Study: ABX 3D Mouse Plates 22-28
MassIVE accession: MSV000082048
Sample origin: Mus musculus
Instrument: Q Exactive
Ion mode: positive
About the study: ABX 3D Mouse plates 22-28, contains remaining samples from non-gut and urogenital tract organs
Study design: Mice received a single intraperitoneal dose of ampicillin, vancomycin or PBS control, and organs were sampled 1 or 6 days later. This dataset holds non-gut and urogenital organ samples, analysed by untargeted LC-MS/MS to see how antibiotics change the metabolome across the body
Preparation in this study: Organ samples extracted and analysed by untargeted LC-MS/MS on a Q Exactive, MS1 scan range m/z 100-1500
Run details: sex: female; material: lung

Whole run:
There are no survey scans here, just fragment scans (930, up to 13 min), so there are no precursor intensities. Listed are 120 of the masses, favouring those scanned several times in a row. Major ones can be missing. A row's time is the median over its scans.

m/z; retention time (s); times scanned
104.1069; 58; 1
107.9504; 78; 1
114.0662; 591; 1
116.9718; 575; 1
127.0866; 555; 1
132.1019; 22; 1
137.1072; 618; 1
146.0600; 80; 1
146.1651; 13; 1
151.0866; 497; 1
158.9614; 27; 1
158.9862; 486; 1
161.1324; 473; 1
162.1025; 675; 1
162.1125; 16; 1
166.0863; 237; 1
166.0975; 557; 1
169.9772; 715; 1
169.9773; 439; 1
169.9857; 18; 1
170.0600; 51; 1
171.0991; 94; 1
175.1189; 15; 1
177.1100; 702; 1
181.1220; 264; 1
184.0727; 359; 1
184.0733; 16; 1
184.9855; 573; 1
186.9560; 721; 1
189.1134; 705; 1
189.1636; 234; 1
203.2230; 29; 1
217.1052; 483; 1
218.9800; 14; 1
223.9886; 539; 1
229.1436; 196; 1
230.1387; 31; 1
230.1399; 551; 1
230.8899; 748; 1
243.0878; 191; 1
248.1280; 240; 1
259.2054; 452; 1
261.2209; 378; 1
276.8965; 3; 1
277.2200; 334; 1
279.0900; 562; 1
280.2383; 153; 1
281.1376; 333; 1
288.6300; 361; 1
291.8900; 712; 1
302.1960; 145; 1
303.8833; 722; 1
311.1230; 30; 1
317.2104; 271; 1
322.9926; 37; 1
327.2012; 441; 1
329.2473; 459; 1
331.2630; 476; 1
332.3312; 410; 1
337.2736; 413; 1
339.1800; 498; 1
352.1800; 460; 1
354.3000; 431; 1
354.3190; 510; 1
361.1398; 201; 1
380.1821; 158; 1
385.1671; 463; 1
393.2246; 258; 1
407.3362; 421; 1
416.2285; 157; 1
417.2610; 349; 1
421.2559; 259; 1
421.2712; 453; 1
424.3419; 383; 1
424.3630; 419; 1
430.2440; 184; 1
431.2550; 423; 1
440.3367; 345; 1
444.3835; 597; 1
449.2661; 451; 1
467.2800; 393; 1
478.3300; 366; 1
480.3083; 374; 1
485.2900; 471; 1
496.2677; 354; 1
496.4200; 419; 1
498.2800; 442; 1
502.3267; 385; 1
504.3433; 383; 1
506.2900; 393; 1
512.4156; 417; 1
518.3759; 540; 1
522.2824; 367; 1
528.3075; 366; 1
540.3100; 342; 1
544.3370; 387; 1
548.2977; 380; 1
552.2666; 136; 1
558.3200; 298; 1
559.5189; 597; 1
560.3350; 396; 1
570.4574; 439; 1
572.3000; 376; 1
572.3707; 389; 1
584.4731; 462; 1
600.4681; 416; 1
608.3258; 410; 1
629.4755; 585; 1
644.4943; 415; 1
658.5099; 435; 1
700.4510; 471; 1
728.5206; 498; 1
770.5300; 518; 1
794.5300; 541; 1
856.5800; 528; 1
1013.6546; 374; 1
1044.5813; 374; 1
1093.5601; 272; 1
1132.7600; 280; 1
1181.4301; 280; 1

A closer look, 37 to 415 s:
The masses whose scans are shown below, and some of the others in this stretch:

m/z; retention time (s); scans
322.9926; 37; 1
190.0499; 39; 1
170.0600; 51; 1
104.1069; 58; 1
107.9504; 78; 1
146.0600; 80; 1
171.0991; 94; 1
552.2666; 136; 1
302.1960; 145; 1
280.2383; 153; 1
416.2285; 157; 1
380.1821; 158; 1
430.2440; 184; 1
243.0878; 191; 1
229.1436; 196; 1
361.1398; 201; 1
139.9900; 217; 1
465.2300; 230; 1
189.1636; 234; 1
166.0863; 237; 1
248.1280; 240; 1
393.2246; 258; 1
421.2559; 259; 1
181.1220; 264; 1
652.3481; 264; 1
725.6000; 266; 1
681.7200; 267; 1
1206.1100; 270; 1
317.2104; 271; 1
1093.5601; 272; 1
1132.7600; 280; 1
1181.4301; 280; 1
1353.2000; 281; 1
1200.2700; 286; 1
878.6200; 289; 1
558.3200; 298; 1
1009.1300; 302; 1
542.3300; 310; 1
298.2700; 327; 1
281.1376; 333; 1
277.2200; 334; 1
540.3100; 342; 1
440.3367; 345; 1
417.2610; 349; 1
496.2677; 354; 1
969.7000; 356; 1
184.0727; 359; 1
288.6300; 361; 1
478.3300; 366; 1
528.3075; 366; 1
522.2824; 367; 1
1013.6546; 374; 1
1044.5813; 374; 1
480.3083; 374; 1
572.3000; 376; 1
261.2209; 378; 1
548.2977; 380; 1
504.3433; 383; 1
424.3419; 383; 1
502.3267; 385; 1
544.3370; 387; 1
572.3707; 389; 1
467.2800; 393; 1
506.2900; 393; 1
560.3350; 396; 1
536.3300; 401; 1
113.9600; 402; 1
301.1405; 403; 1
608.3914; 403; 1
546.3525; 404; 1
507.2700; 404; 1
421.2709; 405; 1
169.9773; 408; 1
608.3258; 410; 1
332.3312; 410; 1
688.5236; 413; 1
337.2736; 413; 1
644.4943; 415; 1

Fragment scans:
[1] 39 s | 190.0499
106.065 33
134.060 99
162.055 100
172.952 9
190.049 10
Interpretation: Neutral losses: CO to 162.055. Fragments: 162.055 C9H8NO2+, 134.060 C8H8NO+, 106.065 C7H8N+. Likely formula C10H7NO3 ([M+H]+, ion C10H8NO3+).

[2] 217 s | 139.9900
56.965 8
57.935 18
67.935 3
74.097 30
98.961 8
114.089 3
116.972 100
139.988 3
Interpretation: Likely inorganic or metal-containing ion.

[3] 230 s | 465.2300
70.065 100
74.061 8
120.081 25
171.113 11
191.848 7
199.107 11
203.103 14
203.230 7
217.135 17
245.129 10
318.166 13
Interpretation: Small ions: 171.113 C8H15N2O2+, 120.081 C8H10N+, 74.061 C3H8NO+, 70.065 C4H8N+. Often a marker: 120.081 (phenylalanine immonium), 70.065 (proline immonium); isomers are possible. Candidate ion formulas, none certain: C17H33N6O9+, score 0.09. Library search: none.

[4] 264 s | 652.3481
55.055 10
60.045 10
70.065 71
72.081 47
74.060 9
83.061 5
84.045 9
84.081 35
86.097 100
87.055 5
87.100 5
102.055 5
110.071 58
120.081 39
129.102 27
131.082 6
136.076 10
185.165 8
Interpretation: Small ions: 120.081 C8H10N+, 110.071 C5H8N3+, 86.097 C5H12N+, 72.081 C4H10N+, 70.065 C4H8N+. Often a marker: 120.081 (phenylalanine immonium), 110.071 (histidine immonium), 86.097 (leucine or isoleucine immonium); isomers are possible. No confident formula. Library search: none.

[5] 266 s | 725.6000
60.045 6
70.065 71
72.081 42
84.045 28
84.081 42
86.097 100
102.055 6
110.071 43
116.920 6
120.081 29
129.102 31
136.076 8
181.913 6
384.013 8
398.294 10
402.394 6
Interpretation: Small ions: 110.071 C5H8N3+, 86.097 C5H12N+, 84.081 C5H10N+, 72.081 C4H10N+, 70.065 C4H8N+. Often a marker: 110.071 (histidine immonium), 86.097 (leucine or isoleucine immonium), 84.081 (lysine or pipecolate immonium); isomers are possible. No confident formula. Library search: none.

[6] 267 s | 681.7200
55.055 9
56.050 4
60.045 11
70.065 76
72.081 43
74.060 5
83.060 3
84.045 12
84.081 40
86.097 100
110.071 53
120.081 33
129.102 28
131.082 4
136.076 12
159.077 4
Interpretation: Small ions: 110.071 C5H8N3+, 86.097 C5H12N+, 84.081 C5H10N+, 72.081 C4H10N+, 70.065 C4H8N+. Often a marker: 110.071 (histidine immonium), 86.097 (leucine or isoleucine immonium), 84.081 (lysine or pipecolate immonium); isomers are possible. No confident formula. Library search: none.

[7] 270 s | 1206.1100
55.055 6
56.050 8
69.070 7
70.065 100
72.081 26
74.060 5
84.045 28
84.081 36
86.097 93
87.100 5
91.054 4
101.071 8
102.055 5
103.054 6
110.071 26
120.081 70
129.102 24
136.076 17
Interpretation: Small ions: 120.081 C8H10N+, 86.097 C5H12N+, 84.081 C5H10N+, 84.045 C4H6NO+, 70.065 C4H8N+. Often a marker: 120.081 (phenylalanine immonium), 86.097 (leucine or isoleucine immonium), 84.081 (lysine or pipecolate immonium); isomers are possible. No confident formula. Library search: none.

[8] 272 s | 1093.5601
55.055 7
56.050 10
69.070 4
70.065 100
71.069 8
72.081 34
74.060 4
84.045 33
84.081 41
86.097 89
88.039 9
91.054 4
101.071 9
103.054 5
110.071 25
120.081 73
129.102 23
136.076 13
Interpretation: Small ions: 120.081 C8H10N+, 86.097 C5H12N+, 84.081 C5H10N+, 72.081 C4H10N+, 70.065 C4H8N+. Often a marker: 120.081 (phenylalanine immonium), 86.097 (leucine or isoleucine immonium), 84.081 (lysine or pipecolate immonium); isomers are possible. No confident formula. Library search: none.

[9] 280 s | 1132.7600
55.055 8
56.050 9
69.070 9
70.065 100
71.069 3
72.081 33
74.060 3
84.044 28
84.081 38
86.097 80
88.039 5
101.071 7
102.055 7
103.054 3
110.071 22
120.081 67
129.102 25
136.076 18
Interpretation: Small ions: 120.081 C8H10N+, 86.097 C5H12N+, 84.081 C5H10N+, 72.081 C4H10N+, 70.065 C4H8N+. Often a marker: 120.081 (phenylalanine immonium), 84.081 (lysine or pipecolate immonium), 70.065 (proline immonium); isomers are possible. No confident formula. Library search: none.

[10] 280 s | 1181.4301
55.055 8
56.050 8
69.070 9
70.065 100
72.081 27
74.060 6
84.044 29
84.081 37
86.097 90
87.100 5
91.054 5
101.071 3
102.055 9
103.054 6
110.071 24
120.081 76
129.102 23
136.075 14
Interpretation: Small ions: 120.081 C8H10N+, 86.097 C5H12N+, 84.081 C5H10N+, 84.044 C4H6NO+, 70.065 C4H8N+. Often a marker: 120.081 (phenylalanine immonium), 86.097 (leucine or isoleucine immonium), 84.081 (lysine or pipecolate immonium); isomers are possible. No confident formula. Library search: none.

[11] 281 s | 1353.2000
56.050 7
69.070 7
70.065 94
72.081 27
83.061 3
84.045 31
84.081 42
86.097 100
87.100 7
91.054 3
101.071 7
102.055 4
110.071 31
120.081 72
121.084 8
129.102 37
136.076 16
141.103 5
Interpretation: Small ions: 129.102 C6H13N2O+, 120.081 C8H10N+, 86.097 C5H12N+, 84.081 C5H10N+, 70.065 C4H8N+. Often a marker: 120.081 (phenylalanine immonium), 86.097 (leucine or isoleucine immonium), 84.081 (lysine or pipecolate immonium); isomers are possible. No confident formula. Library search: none.

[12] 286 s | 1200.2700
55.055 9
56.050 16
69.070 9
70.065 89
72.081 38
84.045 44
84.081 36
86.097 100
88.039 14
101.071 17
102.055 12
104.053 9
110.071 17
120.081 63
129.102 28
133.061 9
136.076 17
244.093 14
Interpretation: Small ions: 120.081 C8H10N+, 86.097 C5H12N+, 84.045 C4H6NO+, 72.081 C4H10N+, 70.065 C4H8N+. Often a marker: 120.081 (phenylalanine immonium), 86.097 (leucine or isoleucine immonium), 84.045 (glutamate or glutamine fragment); isomers are possible. No confident formula. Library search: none.

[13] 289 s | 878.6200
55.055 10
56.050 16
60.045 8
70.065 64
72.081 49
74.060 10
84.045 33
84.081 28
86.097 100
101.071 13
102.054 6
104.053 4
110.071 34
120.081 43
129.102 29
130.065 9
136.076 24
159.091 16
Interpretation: Small ions: 120.081 C8H10N+, 110.071 C5H8N3+, 86.097 C5H12N+, 72.081 C4H10N+, 70.065 C4H8N+. Often a marker: 120.081 (phenylalanine immonium), 110.071 (histidine immonium), 86.097 (leucine or isoleucine immonium); isomers are possible. No confident formula. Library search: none.

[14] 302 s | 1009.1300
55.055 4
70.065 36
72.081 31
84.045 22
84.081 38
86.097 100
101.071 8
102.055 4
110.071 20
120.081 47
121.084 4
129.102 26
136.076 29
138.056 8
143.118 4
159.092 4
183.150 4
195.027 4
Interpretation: Small ions: 120.081 C8H10N+, 86.097 C5H12N+, 84.081 C5H10N+, 72.081 C4H10N+, 70.065 C4H8N+. Often a marker: 120.081 (phenylalanine immonium), 86.097 (leucine or isoleucine immonium), 84.081 (lysine or pipecolate immonium); isomers are possible. No confident formula. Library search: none.

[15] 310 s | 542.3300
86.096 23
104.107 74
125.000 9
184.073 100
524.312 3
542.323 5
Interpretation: Small ions: 104.107 C5H14NO+, 86.096 C5H12N+. Often a marker: 104.107 (choline); isomers are possible. Candidate ion formulas, none certain: C26H49NNaO9+, score 0.31. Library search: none.

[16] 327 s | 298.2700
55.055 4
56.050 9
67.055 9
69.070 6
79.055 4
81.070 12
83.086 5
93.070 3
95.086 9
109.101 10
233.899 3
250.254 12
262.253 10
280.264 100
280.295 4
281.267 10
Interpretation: Small ions: 95.086 C7H11+, 83.086 C6H11+, 81.070 C6H9+, 69.070 C5H9+, 67.055 C5H7+. No confident formula. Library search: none.

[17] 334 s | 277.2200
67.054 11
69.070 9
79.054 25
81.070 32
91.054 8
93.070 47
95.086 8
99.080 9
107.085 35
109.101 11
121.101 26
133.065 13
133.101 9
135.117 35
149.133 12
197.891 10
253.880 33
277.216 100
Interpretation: Small ions: 69.070 C5H9+, 67.054 C5H7+. Candidate ion formulas, none certain: C15H33O2S+, score 0.13. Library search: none.

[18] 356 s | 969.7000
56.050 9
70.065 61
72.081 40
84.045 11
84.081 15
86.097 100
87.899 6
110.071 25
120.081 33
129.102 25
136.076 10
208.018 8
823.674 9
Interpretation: Small ions: 129.102 C6H13N2O+, 120.081 C8H10N+, 86.097 C5H12N+, 72.081 C4H10N+, 70.065 C4H8N+. Often a marker: 120.081 (phenylalanine immonium), 86.097 (leucine or isoleucine immonium), 70.065 (proline immonium); isomers are possible. No confident formula. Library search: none.

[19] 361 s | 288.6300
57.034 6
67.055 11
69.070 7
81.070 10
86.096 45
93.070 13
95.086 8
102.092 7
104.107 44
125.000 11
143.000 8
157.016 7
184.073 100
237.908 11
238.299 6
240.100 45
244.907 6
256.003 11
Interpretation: Small ions: 86.096 C5H12N+, 81.070 C6H9+, 69.070 C5H9+, 67.055 C5H7+, 57.034 C3H5O+. No confident formula. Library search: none.

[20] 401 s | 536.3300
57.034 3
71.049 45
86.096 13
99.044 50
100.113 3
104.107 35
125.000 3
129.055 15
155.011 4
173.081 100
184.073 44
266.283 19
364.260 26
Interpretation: Small ions: 173.081 C8H13O4+, 129.055 C6H9O3+, 104.107 C5H14NO+, 99.044 C5H7O2+, 71.049 C4H7O+. Often a marker: 104.107 (choline); isomers are possible. No confident formula. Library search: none.

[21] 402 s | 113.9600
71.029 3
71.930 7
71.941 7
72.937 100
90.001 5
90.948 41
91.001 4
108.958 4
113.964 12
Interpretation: Likely inorganic or metal-containing ion.

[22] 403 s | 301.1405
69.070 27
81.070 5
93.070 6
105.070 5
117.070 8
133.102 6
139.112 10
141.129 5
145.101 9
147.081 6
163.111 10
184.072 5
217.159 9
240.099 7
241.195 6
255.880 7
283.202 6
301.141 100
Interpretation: Best ion formula, uncertain: C16H22NaO4+. This scan alone may not settle the call.

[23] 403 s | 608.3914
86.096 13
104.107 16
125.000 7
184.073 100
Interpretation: Peaks explained: 184.073 C5H15NO4P+, 125.000 C2H6O4P+, 104.107 C5H14NO+, 86.096 C5H12N+. Tentatively the lipid PC 22:1;O (C30H58NO9P, [M+H]+).

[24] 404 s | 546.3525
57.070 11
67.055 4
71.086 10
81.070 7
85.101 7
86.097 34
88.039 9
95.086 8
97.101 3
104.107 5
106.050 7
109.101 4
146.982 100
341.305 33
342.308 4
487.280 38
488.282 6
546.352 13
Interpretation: Neutral losses: C3H9N to 487.280. Peaks explained: 487.280 C23H45NaO7P+, 341.305 C21H41O3+, 146.982 C2H5NaO4P+, 86.097 C5H12N+. Likely formula C26H54NO7P ([M+Na]+, ion C26H54NNaO7P+). Class: Glycerophospholipids.

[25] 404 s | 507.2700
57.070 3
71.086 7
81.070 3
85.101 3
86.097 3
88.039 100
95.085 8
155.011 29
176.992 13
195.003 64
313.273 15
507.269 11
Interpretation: Fragment formulas: 313.273 C19H37O3+, 195.003 C3H9NaO6P+, 176.992 C3H7NaO5P+, 95.085 C7H11+. Best ion formula, uncertain: C22H45NaO9P+.

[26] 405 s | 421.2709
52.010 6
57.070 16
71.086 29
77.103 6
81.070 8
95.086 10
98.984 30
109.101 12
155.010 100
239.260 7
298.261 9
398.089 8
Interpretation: Best ion formula, uncertain: C21H42O6P+.
Possible structures for C21H41O6P [M+H]+ (probability):
- CPA(18:0/0:0), CCCCCCCCCCCCCCCCCC(=O)OCC1COP(=O)(O)O1 (41%)
- something else (59%)

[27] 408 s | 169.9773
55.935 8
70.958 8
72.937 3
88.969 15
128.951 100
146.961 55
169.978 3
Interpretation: Likely inorganic or metal-containing ion.

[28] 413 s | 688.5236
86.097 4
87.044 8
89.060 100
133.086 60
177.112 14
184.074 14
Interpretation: Assigned ions: 133.086 C6H13O3+, 89.060 C4H9O2+. Likely formula C34H70O12 ([M+NH4]+, ion C34H74NO12+). Class: Organooxygen compounds.
Possible structures for C34H70O12 [M+NH4]+ (probability):
- CCCCCCCCCCCCOCCOCCOCCOCCOCCOCCOCCOCCOCCOCCOCCO (36%)
- CCCCCCCCCCC(C)OCCOCCOCCOCCOCCOCCOCCOCCOCCOCCOCCO (in silico) (4%)
- something else (60%)

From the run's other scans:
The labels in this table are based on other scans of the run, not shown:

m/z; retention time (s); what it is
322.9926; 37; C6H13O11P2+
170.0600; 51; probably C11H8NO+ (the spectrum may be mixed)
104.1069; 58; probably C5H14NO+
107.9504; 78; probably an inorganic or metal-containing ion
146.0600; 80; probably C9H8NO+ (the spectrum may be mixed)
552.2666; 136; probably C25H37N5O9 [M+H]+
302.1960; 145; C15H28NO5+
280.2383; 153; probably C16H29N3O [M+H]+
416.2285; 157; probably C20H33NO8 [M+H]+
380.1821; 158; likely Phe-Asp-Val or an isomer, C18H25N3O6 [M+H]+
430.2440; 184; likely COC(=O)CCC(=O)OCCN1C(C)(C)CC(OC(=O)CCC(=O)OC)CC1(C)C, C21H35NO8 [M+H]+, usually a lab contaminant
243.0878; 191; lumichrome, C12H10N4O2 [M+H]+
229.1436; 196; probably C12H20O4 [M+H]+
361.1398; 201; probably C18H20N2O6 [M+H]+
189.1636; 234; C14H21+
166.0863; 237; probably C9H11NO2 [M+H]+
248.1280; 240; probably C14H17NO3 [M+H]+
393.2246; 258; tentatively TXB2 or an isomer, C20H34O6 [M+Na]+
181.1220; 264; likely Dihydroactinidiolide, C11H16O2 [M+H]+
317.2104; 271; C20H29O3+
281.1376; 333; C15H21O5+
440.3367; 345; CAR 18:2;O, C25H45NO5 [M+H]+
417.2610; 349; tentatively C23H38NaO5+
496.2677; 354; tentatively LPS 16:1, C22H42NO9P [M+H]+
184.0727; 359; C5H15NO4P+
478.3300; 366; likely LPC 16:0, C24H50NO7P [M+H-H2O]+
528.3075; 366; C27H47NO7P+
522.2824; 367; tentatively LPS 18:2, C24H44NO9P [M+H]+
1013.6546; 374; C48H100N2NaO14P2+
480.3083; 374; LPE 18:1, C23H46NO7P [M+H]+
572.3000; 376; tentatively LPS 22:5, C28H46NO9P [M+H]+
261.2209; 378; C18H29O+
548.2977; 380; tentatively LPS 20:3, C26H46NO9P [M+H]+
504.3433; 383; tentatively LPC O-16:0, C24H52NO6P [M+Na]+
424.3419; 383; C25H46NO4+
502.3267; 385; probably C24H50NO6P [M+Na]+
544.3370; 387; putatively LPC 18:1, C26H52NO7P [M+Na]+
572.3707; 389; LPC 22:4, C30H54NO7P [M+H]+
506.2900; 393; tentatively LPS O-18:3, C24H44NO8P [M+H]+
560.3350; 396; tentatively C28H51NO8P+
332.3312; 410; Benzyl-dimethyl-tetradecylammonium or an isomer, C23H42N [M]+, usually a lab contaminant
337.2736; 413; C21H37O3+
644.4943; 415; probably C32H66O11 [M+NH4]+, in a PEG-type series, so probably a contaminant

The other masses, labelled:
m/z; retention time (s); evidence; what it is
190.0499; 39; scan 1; probably C10H7NO3 [M+H]+
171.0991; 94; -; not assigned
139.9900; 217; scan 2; probably an inorganic or metal-containing ion
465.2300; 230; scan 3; not assigned
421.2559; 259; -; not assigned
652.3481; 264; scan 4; not assigned
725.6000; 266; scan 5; not assigned
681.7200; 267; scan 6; not assigned
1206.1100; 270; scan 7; not assigned
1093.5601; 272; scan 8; not assigned
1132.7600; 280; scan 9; not assigned
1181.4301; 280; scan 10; not assigned
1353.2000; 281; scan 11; not assigned
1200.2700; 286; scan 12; not assigned
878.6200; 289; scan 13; not assigned
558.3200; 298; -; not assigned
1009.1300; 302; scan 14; not assigned
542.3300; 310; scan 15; not assigned
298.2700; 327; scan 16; not assigned
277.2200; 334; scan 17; not assigned
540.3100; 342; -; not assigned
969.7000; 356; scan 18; not assigned
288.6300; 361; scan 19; not assigned
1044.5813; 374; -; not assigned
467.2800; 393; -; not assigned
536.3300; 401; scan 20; not assigned
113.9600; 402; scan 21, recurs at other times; probably an inorganic or metal-containing ion (perhaps background, or a peak's tail)
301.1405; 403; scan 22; tentatively C16H22NaO4+
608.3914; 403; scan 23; tentatively PC 22:1;O, C30H58NO9P [M+H]+
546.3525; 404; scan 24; probably C26H54NO7P [M+Na]+
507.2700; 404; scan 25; tentatively C22H45NaO9P+
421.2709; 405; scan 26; tentatively C21H42O6P+
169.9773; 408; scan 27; probably an inorganic or metal-containing ion
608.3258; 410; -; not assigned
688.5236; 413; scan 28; probably C34H70O12 [M+NH4]+